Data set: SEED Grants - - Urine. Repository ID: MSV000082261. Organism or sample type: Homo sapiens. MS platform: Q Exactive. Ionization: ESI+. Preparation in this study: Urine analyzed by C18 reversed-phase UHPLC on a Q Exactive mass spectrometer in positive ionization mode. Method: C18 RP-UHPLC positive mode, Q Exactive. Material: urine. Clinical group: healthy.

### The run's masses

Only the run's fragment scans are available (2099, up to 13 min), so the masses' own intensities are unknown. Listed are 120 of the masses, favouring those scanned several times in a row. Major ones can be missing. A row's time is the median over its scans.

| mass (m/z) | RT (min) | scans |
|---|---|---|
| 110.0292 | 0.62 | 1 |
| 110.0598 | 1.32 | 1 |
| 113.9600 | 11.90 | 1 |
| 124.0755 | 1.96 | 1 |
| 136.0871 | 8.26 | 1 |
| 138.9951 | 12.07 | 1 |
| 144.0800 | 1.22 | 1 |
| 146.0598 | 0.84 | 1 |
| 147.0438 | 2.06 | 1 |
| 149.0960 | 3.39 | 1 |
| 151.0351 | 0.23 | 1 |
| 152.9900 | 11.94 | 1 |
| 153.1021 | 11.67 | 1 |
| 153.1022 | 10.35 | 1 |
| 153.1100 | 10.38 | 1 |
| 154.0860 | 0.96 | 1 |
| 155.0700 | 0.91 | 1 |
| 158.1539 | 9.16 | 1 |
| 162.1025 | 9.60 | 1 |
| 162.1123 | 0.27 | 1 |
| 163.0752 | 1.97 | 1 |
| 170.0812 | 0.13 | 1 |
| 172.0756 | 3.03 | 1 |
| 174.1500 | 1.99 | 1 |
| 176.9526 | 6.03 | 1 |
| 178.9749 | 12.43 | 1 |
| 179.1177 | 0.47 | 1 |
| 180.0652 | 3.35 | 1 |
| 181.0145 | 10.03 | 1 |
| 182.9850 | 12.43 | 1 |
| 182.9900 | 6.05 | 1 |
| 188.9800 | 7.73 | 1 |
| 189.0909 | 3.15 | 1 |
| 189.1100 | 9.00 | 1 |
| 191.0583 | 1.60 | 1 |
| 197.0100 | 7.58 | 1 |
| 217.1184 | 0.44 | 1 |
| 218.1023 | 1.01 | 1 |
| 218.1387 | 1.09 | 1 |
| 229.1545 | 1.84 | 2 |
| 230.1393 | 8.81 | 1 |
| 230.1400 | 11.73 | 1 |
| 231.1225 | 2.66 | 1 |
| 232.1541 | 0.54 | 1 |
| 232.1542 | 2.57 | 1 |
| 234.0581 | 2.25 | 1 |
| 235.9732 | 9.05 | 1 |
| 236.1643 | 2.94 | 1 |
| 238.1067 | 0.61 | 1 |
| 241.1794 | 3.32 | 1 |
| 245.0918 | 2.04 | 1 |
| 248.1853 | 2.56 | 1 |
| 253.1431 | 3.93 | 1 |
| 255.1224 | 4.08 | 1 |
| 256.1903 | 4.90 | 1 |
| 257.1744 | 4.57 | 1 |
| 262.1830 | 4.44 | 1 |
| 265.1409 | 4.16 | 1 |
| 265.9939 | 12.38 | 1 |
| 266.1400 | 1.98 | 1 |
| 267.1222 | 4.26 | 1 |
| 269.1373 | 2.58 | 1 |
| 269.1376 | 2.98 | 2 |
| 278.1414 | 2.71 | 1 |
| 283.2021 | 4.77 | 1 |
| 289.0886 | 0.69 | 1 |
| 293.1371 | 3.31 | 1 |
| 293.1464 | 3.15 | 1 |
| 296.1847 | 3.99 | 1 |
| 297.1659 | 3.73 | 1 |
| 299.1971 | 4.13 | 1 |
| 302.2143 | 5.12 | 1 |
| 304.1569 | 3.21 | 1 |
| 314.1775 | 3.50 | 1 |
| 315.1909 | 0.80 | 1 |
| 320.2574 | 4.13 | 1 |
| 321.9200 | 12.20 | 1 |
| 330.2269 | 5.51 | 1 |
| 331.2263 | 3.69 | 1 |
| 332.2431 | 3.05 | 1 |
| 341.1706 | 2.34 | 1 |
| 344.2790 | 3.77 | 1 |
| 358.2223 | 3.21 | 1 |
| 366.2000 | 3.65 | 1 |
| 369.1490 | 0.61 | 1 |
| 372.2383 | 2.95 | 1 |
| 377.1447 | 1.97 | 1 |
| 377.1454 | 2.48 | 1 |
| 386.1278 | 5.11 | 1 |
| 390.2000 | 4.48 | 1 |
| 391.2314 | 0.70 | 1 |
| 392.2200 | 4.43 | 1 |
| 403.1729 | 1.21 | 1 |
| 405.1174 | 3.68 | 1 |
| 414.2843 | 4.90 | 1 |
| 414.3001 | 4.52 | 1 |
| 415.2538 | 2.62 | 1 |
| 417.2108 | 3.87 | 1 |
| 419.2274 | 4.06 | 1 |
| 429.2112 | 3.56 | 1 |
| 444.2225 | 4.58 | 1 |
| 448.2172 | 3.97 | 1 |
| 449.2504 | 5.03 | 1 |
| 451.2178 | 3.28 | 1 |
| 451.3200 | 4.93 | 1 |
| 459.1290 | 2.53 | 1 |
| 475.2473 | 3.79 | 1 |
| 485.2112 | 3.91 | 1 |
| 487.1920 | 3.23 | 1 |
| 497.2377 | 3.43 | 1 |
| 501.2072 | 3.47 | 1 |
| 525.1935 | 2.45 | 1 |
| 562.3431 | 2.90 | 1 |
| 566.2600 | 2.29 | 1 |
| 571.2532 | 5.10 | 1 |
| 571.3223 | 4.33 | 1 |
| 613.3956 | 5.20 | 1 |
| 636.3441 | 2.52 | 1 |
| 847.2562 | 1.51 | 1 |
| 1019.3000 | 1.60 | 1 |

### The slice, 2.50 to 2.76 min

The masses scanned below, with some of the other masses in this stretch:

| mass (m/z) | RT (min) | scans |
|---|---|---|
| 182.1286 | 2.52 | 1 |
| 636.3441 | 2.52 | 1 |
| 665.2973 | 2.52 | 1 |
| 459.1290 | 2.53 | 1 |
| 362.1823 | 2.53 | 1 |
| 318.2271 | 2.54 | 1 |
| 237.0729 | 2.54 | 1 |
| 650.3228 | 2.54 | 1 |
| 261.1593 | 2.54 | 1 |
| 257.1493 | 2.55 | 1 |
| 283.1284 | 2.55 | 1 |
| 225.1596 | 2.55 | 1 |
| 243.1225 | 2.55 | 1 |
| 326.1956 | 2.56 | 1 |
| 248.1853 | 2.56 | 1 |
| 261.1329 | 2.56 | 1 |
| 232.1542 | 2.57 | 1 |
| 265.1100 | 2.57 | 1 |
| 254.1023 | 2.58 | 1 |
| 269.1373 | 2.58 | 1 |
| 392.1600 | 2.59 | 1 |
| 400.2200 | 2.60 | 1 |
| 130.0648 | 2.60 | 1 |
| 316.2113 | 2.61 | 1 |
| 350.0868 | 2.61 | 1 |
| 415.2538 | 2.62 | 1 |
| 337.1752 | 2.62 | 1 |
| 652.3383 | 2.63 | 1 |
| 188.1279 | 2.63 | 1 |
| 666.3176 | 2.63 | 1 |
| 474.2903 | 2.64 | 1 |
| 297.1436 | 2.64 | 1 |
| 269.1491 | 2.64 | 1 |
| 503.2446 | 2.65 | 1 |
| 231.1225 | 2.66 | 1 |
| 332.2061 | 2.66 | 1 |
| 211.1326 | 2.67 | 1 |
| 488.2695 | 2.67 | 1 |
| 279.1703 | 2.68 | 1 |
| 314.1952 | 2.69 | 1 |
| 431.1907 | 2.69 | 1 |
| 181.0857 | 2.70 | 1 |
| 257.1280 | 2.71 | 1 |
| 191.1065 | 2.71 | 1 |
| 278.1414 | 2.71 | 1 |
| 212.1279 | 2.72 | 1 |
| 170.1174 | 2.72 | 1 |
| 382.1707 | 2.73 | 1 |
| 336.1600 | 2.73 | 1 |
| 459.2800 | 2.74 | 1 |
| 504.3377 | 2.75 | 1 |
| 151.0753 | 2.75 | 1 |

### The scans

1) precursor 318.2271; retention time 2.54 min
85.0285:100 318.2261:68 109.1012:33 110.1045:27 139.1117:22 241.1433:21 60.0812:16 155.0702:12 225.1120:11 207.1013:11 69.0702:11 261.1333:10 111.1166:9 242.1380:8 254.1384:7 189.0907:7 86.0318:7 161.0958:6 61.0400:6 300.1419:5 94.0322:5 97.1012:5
Level 3: CAR 9:0;O | C16H31NO5 | [M+H]+.
Peak assignments: m/z 318.2261 C16H32NO5+ precursor | m/z 241.1433 C13H21O4+ | m/z 161.0958 C11H13O+ | m/z 155.0702 C8H11O3+ | m/z 139.1117 C9H15O+ | m/z 111.1166 C8H15+ | m/z 109.1012 C8H13+ | m/z 97.1012 C7H13+ | m/z 85.0285 C4H5O2+ | m/z 69.0702 C5H9+ | m/z 60.0812 C3H10N+

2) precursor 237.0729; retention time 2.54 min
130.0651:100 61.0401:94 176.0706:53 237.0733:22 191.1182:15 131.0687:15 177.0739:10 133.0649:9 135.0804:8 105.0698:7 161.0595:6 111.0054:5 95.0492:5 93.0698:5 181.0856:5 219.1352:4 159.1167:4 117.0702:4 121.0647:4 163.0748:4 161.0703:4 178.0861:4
Ion formula probably C10H14NaO5+. Much of the strong signal is not assigned to this ion.

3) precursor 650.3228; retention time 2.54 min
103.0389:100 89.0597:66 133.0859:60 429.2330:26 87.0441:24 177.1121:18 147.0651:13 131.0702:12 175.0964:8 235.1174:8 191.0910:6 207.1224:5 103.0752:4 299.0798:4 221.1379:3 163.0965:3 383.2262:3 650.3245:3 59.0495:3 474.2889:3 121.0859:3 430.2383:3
Ion formula probably C26H52NO17+. Confidence 0.51.
Peak assignments: m/z 650.3245 C26H52NO17+ precursor | m/z 429.2330 C18H37O11+ | m/z 235.1174 C10H19O6+ | m/z 207.1224 C9H19O5+ | m/z 191.0910 C8H15O5+ | m/z 177.1121 C8H17O4+ | m/z 175.0964 C8H15O4+ | m/z 147.0651 C6H11O4+ | m/z 133.0859 C6H13O3+ | m/z 131.0702 C6H11O3+ | m/z 103.0752 C5H11O2+ | m/z 103.0389 C4H7O3+ | m/z 89.0597 C4H9O2+ | m/z 87.0441 C4H7O2+

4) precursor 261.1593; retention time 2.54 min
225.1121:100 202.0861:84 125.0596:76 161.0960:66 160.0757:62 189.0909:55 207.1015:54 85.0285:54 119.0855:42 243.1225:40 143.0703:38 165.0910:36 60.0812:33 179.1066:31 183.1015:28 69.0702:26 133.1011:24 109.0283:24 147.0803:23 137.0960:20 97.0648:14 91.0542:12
Ion formula C15H21N2O2+; adduct and structure open. Confidence 0.97.
Peak assignments: m/z 202.0861 C12H12NO2+ (loss of C3H9N) | m/z 189.0909 C12H13O2+ (loss of C3H8N2) | m/z 179.1066 C11H15O2+ (loss of C4H6N2) | m/z 165.0910 C10H13O2+ (loss of C5H8N2) | m/z 161.0960 C11H13O+ | m/z 160.0757 C10H10NO+ | m/z 147.0803 C10H11O+ | m/z 137.0960 C9H13O+ | m/z 133.1011 C10H13+ | m/z 125.0596 C7H9O2+ | m/z 119.0855 C9H11+ | m/z 109.0283 C6H5O2+ | m/z 97.0648 C6H9O+ | m/z 91.0542 C7H7+ | m/z 85.0285 C4H5O2+ | m/z 69.0702 C5H9+ | m/z 60.0812 C3H10N+

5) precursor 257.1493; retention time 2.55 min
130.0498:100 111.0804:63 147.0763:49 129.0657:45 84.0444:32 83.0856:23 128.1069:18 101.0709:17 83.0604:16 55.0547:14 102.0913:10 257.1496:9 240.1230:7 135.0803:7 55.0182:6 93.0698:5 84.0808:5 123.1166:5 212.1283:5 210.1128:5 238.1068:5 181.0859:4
Ion C12H21N2O4+, likely [M+H]+ of C12H20N2O4; structure open. Confidence 0.73. Class: Carboxylic acids and derivatives.
Peak assignments: m/z 257.1496 C12H21N2O4+ precursor | m/z 240.1230 C12H18NO4+ (loss of NH3) | m/z 212.1283 C11H18NO3+ (loss of CH3NO) | m/z 210.1128 C11H16NO3+ (loss of CH5NO) | m/z 181.0859 C10H13O3+ (loss of C2H8N2O) | m/z 147.0763 C5H11N2O3+ | m/z 135.0803 C9H11O+ | m/z 130.0498 C5H8NO3+ | m/z 129.0657 C5H9N2O2+ | m/z 128.1069 C7H14NO+ | m/z 123.1166 C9H15+ | m/z 111.0804 C7H11O+ | m/z 102.0913 C5H12NO+ | m/z 101.0709 C4H9N2O+ | m/z 93.0698 C7H9+ | m/z 84.0808 C5H10N+ | m/z 84.0444 C4H6NO+ | m/z 83.0856 C6H11+ | m/z 83.0604 C4H7N2+ | m/z 55.0547 C4H7+ | m/z 55.0182 C3H3O+
Ranked candidates for C12H20N2O4 [M+H]+: N(2)-[(2E)-3-methylhex-2-enoyl]-glutamine, CCCC(C)=CC(=O)NC(CCC(N)=O)C(=O)O, p=0.17 | 5-amino-2-(hept-2-enoylamino)-5-oxopentanoic acid, CCCCC=CC(=O)NC(CCC(N)=O)C(=O)O (in silico), p=0.06 | not listed, p=0.77

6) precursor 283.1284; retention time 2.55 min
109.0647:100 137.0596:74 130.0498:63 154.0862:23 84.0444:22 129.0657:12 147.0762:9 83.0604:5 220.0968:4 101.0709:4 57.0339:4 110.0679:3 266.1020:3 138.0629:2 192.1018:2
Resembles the [M+H]+ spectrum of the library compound (CC=CC=CC(=O)NC(CCC(N)=O)C(=O)O, m/z 241.1183); the precursor differs by +C2H2O. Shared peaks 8, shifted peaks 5. Formula C13H18N2O5, [M+H]+. Treat the relationship as a lead only.
Peak assignments: m/z 266.1020 C13H16NO5+ (loss of NH3) | m/z 154.0862 C8H12NO2+ | m/z 147.0762 C5H11N2O3+ | m/z 137.0596 C8H9O2+ | m/z 130.0498 C5H8NO3+ | m/z 129.0657 C5H9N2O2+ | m/z 109.0647 C7H9O+ | m/z 101.0709 C4H9N2O+ | m/z 84.0444 C4H6NO+ | m/z 83.0604 C4H7N2+ | m/z 57.0339 C3H5O+

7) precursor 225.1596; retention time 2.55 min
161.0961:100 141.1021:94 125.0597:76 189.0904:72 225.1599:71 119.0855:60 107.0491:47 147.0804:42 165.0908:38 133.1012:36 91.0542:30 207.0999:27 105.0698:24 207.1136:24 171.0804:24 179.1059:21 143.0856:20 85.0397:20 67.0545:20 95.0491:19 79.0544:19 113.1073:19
Ion C12H21N2O2+, likely [M+H]+ of C12H20N2O2; structure open. A better scan would help confirm this. Confidence 0.72.
Peak assignments: m/z 225.1599 C12H21N2O2+ precursor | m/z 179.1059 C11H15O2+ (loss of CH6N2) | m/z 165.0908 C10H13O2+ (loss of C2H8N2) | m/z 161.0961 C11H13O+ | m/z 147.0804 C10H11O+ | m/z 143.0856 C11H11+ | m/z 141.1021 C7H13N2O+ (loss of C5H8O) | m/z 133.1012 C10H13+ (loss of C2H8N2O2) | m/z 125.0597 C7H9O2+ | m/z 119.0855 C9H11+ | m/z 113.1073 C6H13N2+ | m/z 107.0491 C7H7O+ | m/z 105.0698 C8H9+ | m/z 95.0491 C6H7O+ | m/z 91.0542 C7H7+ | m/z 85.0397 C3H5N2O+ | m/z 79.0544 C6H7+ | m/z 67.0545 C5H7+

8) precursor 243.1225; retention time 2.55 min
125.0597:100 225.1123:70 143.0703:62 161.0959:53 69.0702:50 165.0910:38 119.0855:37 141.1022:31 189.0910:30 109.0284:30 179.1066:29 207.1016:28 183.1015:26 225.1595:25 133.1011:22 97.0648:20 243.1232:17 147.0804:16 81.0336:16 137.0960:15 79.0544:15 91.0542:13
Ion formula C12H19O5+; adduct and structure open. Confidence 1.00.
Peak assignments: m/z 243.1232 C12H19O5+ precursor | m/z 225.1123 C12H17O4+ (loss of H2O) | m/z 207.1016 C12H15O3+ (loss of 2 H2O) | m/z 189.0910 C12H13O2+ (loss of 3 H2O) | m/z 183.1015 C10H15O3+ (loss of C2H4O2) | m/z 179.1066 C11H15O2+ (loss of CH2O2 + H2O) | m/z 165.0910 C10H13O2+ (loss of C2H6O3) | m/z 161.0959 C11H13O+ | m/z 147.0804 C10H11O+ | m/z 143.0703 C7H11O3+ | m/z 137.0960 C9H13O+ | m/z 133.1011 C10H13+ | m/z 125.0597 C7H9O2+ | m/z 119.0855 C9H11+ | m/z 109.0284 C6H5O2+ | m/z 97.0648 C6H9O+ | m/z 91.0542 C7H7+ | m/z 81.0336 C5H5O+ | m/z 79.0544 C6H7+ | m/z 69.0702 C5H9+

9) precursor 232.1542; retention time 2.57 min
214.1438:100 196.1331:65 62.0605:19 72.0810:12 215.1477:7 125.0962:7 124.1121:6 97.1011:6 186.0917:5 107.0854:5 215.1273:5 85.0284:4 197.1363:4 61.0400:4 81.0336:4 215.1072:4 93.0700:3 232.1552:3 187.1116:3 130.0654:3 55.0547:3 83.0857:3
Ion formula C11H22NO4+; adduct and structure open. Confidence 1.00.
Peak assignments: m/z 232.1552 C11H22NO4+ precursor | m/z 215.1273 C11H19O4+ (loss of NH3) | m/z 214.1438 C11H20NO3+ (loss of H2O) | m/z 196.1331 C11H18NO2+ (loss of 2 H2O) | m/z 125.0962 C8H13O+ | m/z 124.1121 C8H14N+ | m/z 107.0854 C8H11+ | m/z 97.1011 C7H13+ | m/z 85.0284 C4H5O2+ | m/z 72.0810 C4H10N+ | m/z 62.0605 C2H8NO+

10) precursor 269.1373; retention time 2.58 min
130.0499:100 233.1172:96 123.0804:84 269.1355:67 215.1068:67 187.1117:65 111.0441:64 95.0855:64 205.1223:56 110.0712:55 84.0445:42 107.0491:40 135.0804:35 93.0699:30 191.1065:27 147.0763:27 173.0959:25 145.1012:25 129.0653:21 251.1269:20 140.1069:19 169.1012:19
Mass differences fit 2 H2O to 233.1172, 3 H2O to 215.1068, CH2O2 + H2O to 205.1223, C6H10O4 to 123.0804. Fragments with one fitting formula: 169.1012 C13H13+, 147.0763 C5H11N2O3+, 145.1012 C11H13+, 140.1069 C8H14NO+, 135.0804 C9H11O+, 123.0804 C8H11O+, 111.0441 C6H7O2+, 110.0712 C5H8N3+, 107.0491 C7H7O+, 95.0855 C7H11+, 93.0699 C7H9+, 84.0445 C4H6NO+.

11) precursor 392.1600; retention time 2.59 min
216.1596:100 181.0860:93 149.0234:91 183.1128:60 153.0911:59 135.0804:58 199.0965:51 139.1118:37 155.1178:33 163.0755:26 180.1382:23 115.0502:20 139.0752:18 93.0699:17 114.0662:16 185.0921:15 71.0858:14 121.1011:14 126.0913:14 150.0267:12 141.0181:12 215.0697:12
Fragments with one fitting formula: 155.1178 C8H15N2O+, 139.1118 C9H15O+, 135.0804 C9H11O+, 126.0913 C7H12NO+, 121.1011 C9H13+, 115.0502 C4H7N2O2+, 114.0662 C4H8N3O+, 93.0699 C7H9+, 71.0858 C5H11+. Formula candidates: C14H26N5O6S+, score 0.09.

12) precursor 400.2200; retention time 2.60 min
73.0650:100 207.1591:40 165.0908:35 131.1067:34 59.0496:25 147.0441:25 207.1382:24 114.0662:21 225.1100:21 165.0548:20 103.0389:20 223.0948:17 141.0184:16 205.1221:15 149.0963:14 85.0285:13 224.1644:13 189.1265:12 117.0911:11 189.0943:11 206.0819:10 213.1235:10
Fragments with one fitting formula: 149.0963 C10H13O+, 141.0184 C6H5O4+, 131.1067 C7H15O2+, 117.0911 C6H13O2+, 114.0662 C4H8N3O+, 103.0389 C4H7O3+, 85.0285 C4H5O2+, 73.0650 C4H9O+, 59.0496 C3H7O+. Formula candidates: C20H31N3NaO4+, score 0.08.

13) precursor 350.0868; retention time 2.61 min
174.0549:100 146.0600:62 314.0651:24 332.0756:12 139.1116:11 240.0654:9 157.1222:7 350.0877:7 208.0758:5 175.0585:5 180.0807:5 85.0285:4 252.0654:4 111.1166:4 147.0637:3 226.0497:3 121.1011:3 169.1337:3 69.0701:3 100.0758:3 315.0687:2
Ion C16H16NO8+, likely [M+H]+ of C16H15NO8; structure open. Confidence 0.98.
Peak assignments: m/z 350.0877 C16H16NO8+ precursor | m/z 332.0756 C16H14NO7+ (loss of H2O) | m/z 314.0651 C16H12NO6+ (loss of 2 H2O) | m/z 240.0654 C14H10NO3+ | m/z 208.0758 C14H10NO+ | m/z 180.0807 C13H10N+ | m/z 174.0549 C10H8NO2+ | m/z 146.0600 C9H8NO+

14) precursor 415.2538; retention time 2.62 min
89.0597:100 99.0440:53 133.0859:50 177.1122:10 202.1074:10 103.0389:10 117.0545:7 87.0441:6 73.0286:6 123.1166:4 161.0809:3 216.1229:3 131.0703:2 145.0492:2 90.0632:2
[M+H]+ of C18H38O10: Nonaethylene glycol, OCCOCCOCCOCCOCCOCCOCCOCCOCCO. Confidence 0.91.
Peak assignments: m/z 177.1122 C8H17O4+ (*CCOCCOCCOCCO) | m/z 133.0859 C6H13O3+ (*CCOCCOCCO) | m/z 117.0545 C5H9O3+ | m/z 103.0389 C4H7O3+ | m/z 99.0440 C5H7O2+ | m/z 89.0597 C4H9O2+ (*CCOCCO) | m/z 87.0441 C4H7O2+ | m/z 73.0286 C3H5O2+
Ranked candidates for C18H38O10 [M+H]+: Nonaethylene glycol, OCCOCCOCCOCCOCCOCCOCCOCCOCCO, p=0.91 | not listed, p=0.09

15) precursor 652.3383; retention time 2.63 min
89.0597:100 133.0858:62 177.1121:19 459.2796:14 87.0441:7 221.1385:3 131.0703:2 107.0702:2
Ion C26H54NO17+, likely [M+NH4]+ of C26H50O17; structure open. Confidence 0.97.
Peak assignments: m/z 459.2796 C20H43O11+ | m/z 177.1121 C8H17O4+ | m/z 133.0858 C6H13O3+ | m/z 89.0597 C4H9O2+ | m/z 87.0441 C4H7O2+
Ranked candidates for C26H50O17 [M+NH4]+: O=C(O)C1OC(OCCOCCOCCOCCOCCOCCOCCOCCOCCOCCO)C(O)C(O)C1O (in silico), p=0.15 | not listed, p=0.85

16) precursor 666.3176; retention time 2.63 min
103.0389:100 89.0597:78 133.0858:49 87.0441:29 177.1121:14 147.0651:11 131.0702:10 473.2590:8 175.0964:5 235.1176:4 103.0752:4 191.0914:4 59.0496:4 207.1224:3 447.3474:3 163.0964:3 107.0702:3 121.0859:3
Ion C26H52NO18+, likely [M+NH4]+ of C26H48O18; structure open. Confidence 0.96. Class: Organooxygen compounds.
Peak assignments: m/z 473.2590 C20H41O12+ | m/z 235.1176 C10H19O6+ | m/z 177.1121 C8H17O4+ | m/z 175.0964 C8H15O4+ | m/z 147.0651 C6H11O4+ | m/z 133.0858 C6H13O3+ | m/z 131.0702 C6H11O3+ | m/z 103.0389 C4H7O3+ | m/z 89.0597 C4H9O2+ | m/z 87.0441 C4H7O2+
Ranked candidates for C26H48O18 [M+NH4]+: O=C(COCCOCCOCCOCCOCCOCCOCCOCCOCCO)OC1OC(C(=O)O)C(O)C(O)C1O (in silico), p=0.09 | O=C(O)COCCOCCOCCOCCOCCOCCOCCOCCOCCOC1OC(C(=O)O)C(O)C(O)C1O (in silico), p=0.04 | not listed, p=0.87

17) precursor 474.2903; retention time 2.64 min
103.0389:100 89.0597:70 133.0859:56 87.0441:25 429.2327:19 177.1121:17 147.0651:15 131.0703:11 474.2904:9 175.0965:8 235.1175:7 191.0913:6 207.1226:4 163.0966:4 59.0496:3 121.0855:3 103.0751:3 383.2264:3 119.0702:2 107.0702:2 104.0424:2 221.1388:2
Ion C20H44NO11+, likely [M+NH4]+ of C20H40O11; structure open. Confidence 0.98.
Peak assignments: m/z 474.2904 C20H44NO11+ precursor | m/z 429.2327 C18H37O11+ (loss of C2H7N) | m/z 235.1175 C10H19O6+ | m/z 207.1226 C9H19O5+ | m/z 191.0913 C8H15O5+ | m/z 177.1121 C8H17O4+ | m/z 175.0965 C8H15O4+ | m/z 163.0966 C7H15O4+ | m/z 147.0651 C6H11O4+ | m/z 133.0859 C6H13O3+ | m/z 131.0703 C6H11O3+ | m/z 103.0389 C4H7O3+ | m/z 89.0597 C4H9O2+ | m/z 87.0441 C4H7O2+
Ranked candidates for C20H40O11 [M+NH4]+: CCOC(=O)COCCOCCOCCOCCOCCOCCOCCOCCO (in silico), p=0.19 | not listed, p=0.81

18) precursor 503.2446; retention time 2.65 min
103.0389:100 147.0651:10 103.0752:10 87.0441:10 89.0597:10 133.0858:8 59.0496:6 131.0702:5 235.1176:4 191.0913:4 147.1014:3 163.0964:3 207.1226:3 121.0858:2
Fragments with one fitting formula: 133.0858 C6H13O3+, 103.0752 C5H11O2+, 103.0389 C4H7O3+, 89.0597 C4H9O2+, 87.0441 C4H7O2+, 59.0496 C3H7O+. Formula candidates: C19H39N2O13+, score 0.20.

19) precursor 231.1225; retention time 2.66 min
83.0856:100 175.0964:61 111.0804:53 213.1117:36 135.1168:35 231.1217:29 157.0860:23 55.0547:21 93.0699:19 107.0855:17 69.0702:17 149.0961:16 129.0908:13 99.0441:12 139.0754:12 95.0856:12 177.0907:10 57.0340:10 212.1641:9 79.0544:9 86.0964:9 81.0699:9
Ion C11H19O5+, likely [M+H]+ of C11H18O5; structure open. Confidence 0.85.
Peak assignments: m/z 231.1217 C11H19O5+ precursor | m/z 213.1117 C11H17O4+ (loss of H2O) | m/z 177.0907 C11H13O2+ (loss of 3 H2O) | m/z 175.0964 C8H15O4+ (loss of C3H4O) | m/z 157.0860 C8H13O3+ (loss of C3H6O2) | m/z 149.0961 C10H13O+ | m/z 139.0754 C8H11O2+ (loss of C3H8O3) | m/z 135.1168 C10H15+ (loss of CH4O5) | m/z 129.0908 C7H13O2+ | m/z 111.0804 C7H11O+ | m/z 107.0855 C8H11+ | m/z 99.0441 C5H7O2+ | m/z 95.0856 C7H11+ | m/z 93.0699 C7H9+ | m/z 83.0856 C6H11+ | m/z 81.0699 C6H9+ | m/z 79.0544 C6H7+ | m/z 69.0702 C5H9+ | m/z 57.0340 C3H5O+ | m/z 55.0547 C4H7+
Ranked candidates for C11H18O5 [M+H]+: 8-(oxiran-2-ylmethoxy)-8-oxooctanoic acid, O=C(O)CCCCCCC(=O)OCC1CO1, p=0.28 | not listed, p=0.72

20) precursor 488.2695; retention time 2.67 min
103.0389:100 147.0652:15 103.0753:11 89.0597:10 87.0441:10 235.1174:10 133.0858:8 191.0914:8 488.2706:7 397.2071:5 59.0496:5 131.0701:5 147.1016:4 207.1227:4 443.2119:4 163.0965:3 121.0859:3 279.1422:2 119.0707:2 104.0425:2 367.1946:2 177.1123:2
Ion C20H42NO12+, likely [M+NH4]+ of C20H38O12; structure open. Confidence 0.90. Class: Carboxylic acids and derivatives.
Peak assignments: m/z 488.2706 C20H42NO12+ precursor | m/z 397.2071 C17H33O10+ (loss of C3H9NO2) | m/z 235.1174 C10H19O6+ | m/z 207.1227 C9H19O5+ | m/z 191.0914 C8H15O5+ | m/z 147.1016 C7H15O3+ | m/z 147.0652 C6H11O4+ | m/z 133.0858 C6H13O3+ | m/z 131.0701 C6H11O3+ | m/z 103.0753 C5H11O2+ | m/z 103.0389 C4H7O3+ | m/z 89.0597 C4H9O2+ | m/z 87.0441 C4H7O2+ | m/z 59.0496 C3H7O+
Ranked candidates for C20H38O12 [M+NH4]+: CCOC(=O)COCCOCCOCCOCCOCCOCCOCCOCC(=O)O (in silico), p=0.15 | COC(=O)CCOCCOCCOCCOCCOCCOCCOCCOCC(=O)O, p=0.13 | COC(=O)COCCOCCOCCOCCOCCOCCOCCOCC(=O)OC, p=0.04 | CC(=O)OCCOCCOCCOCCOCCOCCOCCOCCOCC(=O)O, p=0.03 | not listed, p=0.65

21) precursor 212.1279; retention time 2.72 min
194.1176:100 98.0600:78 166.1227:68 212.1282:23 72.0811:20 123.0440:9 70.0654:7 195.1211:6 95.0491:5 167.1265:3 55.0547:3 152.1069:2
Ion C11H18NO3+, likely [M+H]+ of C11H17NO3; structure open. Confidence 0.97.
Peak assignments: m/z 212.1282 C11H18NO3+ precursor | m/z 194.1176 C11H16NO2+ (loss of H2O) | m/z 166.1227 C10H16NO+ (loss of CH2O2) | m/z 123.0440 C7H7O2+ (loss of C4H11NO) | m/z 98.0600 C5H8NO+ | m/z 95.0491 C6H7O+ | m/z 72.0811 C4H10N+ | m/z 70.0654 C4H8N+

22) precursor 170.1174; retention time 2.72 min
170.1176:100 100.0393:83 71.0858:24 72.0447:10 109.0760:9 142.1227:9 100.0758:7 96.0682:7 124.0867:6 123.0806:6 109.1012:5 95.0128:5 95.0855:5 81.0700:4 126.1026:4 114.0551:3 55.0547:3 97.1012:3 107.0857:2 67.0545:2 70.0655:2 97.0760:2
Ion formula C9H16NO2+; adduct and structure open. Confidence 0.95.
Peak assignments: m/z 170.1176 C9H16NO2+ precursor | m/z 142.1227 C8H16NO+ (loss of CO) | m/z 123.0806 C8H11O+ (loss of CH5NO) | m/z 109.1012 C8H13+ (loss of CH3NO2) | m/z 100.0758 C5H10NO+ (loss of C4H6O) | m/z 100.0393 C4H6NO2+ (loss of C5H10) | m/z 95.0855 C7H11+ (loss of C2H5NO2) | m/z 81.0700 C6H9+ (loss of C3H7NO2) | m/z 72.0447 C3H6NO+ (loss of C6H10O) | m/z 71.0858 C5H11+ (loss of C4H5NO2)

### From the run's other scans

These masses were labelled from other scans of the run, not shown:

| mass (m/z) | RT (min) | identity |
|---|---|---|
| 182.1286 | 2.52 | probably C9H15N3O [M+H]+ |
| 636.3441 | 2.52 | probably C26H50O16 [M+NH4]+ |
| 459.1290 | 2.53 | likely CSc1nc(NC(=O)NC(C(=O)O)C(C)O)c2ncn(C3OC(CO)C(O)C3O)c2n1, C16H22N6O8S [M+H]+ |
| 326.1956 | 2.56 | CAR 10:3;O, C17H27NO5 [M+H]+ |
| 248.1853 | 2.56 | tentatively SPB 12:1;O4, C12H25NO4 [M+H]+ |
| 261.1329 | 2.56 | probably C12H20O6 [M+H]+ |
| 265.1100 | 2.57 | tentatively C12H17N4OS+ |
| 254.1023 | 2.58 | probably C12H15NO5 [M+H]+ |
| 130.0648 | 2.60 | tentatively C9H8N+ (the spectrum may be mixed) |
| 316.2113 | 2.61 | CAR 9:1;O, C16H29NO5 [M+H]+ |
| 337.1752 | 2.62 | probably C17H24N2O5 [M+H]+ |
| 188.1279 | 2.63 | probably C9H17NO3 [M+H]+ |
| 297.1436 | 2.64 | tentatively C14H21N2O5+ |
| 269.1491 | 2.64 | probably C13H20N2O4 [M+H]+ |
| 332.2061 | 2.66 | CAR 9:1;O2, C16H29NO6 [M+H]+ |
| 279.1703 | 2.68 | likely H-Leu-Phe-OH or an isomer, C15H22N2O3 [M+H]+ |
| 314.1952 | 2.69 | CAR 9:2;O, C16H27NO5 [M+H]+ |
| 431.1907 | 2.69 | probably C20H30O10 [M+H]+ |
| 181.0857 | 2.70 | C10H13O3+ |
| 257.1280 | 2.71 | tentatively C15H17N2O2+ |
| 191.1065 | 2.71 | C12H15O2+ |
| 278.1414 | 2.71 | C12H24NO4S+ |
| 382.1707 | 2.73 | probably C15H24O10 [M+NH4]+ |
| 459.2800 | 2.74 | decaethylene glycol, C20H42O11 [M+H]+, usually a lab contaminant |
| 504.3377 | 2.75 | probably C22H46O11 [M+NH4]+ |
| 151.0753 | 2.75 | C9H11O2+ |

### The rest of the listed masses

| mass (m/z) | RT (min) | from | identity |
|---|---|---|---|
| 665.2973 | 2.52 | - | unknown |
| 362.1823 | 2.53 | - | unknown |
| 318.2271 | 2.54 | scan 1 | CAR 9:0;O, C16H31NO5 [M+H]+ |
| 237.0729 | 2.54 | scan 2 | tentatively C10H14NaO5+ (the spectrum may be mixed) |
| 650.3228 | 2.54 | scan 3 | tentatively C26H52NO17+ |
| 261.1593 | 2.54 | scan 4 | C15H21N2O2+ |
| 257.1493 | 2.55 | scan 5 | probably C12H20N2O4 [M+H]+ |
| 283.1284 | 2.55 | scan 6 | probably C13H18N2O5 [M+H]+ |
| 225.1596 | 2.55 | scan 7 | probably C12H20N2O2 [M+H]+ |
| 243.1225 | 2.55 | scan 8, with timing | probably [M+H-H2O]+ of the molecule that gives 261.1329 (C12H20O6) |
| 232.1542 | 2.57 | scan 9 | C11H22NO4+ |
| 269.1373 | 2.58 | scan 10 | unknown |
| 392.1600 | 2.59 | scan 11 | unknown |
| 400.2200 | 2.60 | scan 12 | unknown |
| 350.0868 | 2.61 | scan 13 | probably C16H15NO8 [M+H]+ |
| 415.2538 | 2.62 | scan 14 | Nonaethylene glycol, C18H38O10 [M+H]+, usually a lab contaminant |
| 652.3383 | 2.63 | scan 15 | probably C26H50O17 [M+NH4]+ |
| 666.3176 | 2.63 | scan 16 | probably C26H48O18 [M+NH4]+, in a PEG-type series, so probably a contaminant |
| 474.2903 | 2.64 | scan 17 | probably C20H40O11 [M+NH4]+ |
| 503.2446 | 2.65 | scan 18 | unknown |
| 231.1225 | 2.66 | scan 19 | probably C11H18O5 [M+H]+ |
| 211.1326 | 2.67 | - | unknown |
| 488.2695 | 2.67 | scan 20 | probably C20H38O12 [M+NH4]+ |
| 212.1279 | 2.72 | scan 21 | probably C11H17NO3 [M+H]+ |
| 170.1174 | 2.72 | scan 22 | C9H16NO2+ |
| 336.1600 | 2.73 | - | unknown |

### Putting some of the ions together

- At 2.56 min, 2 masses probably come from one molecule, C12H20O6: 261.1329 [M+H]+ and 243.1225 [M+H-H2O]+.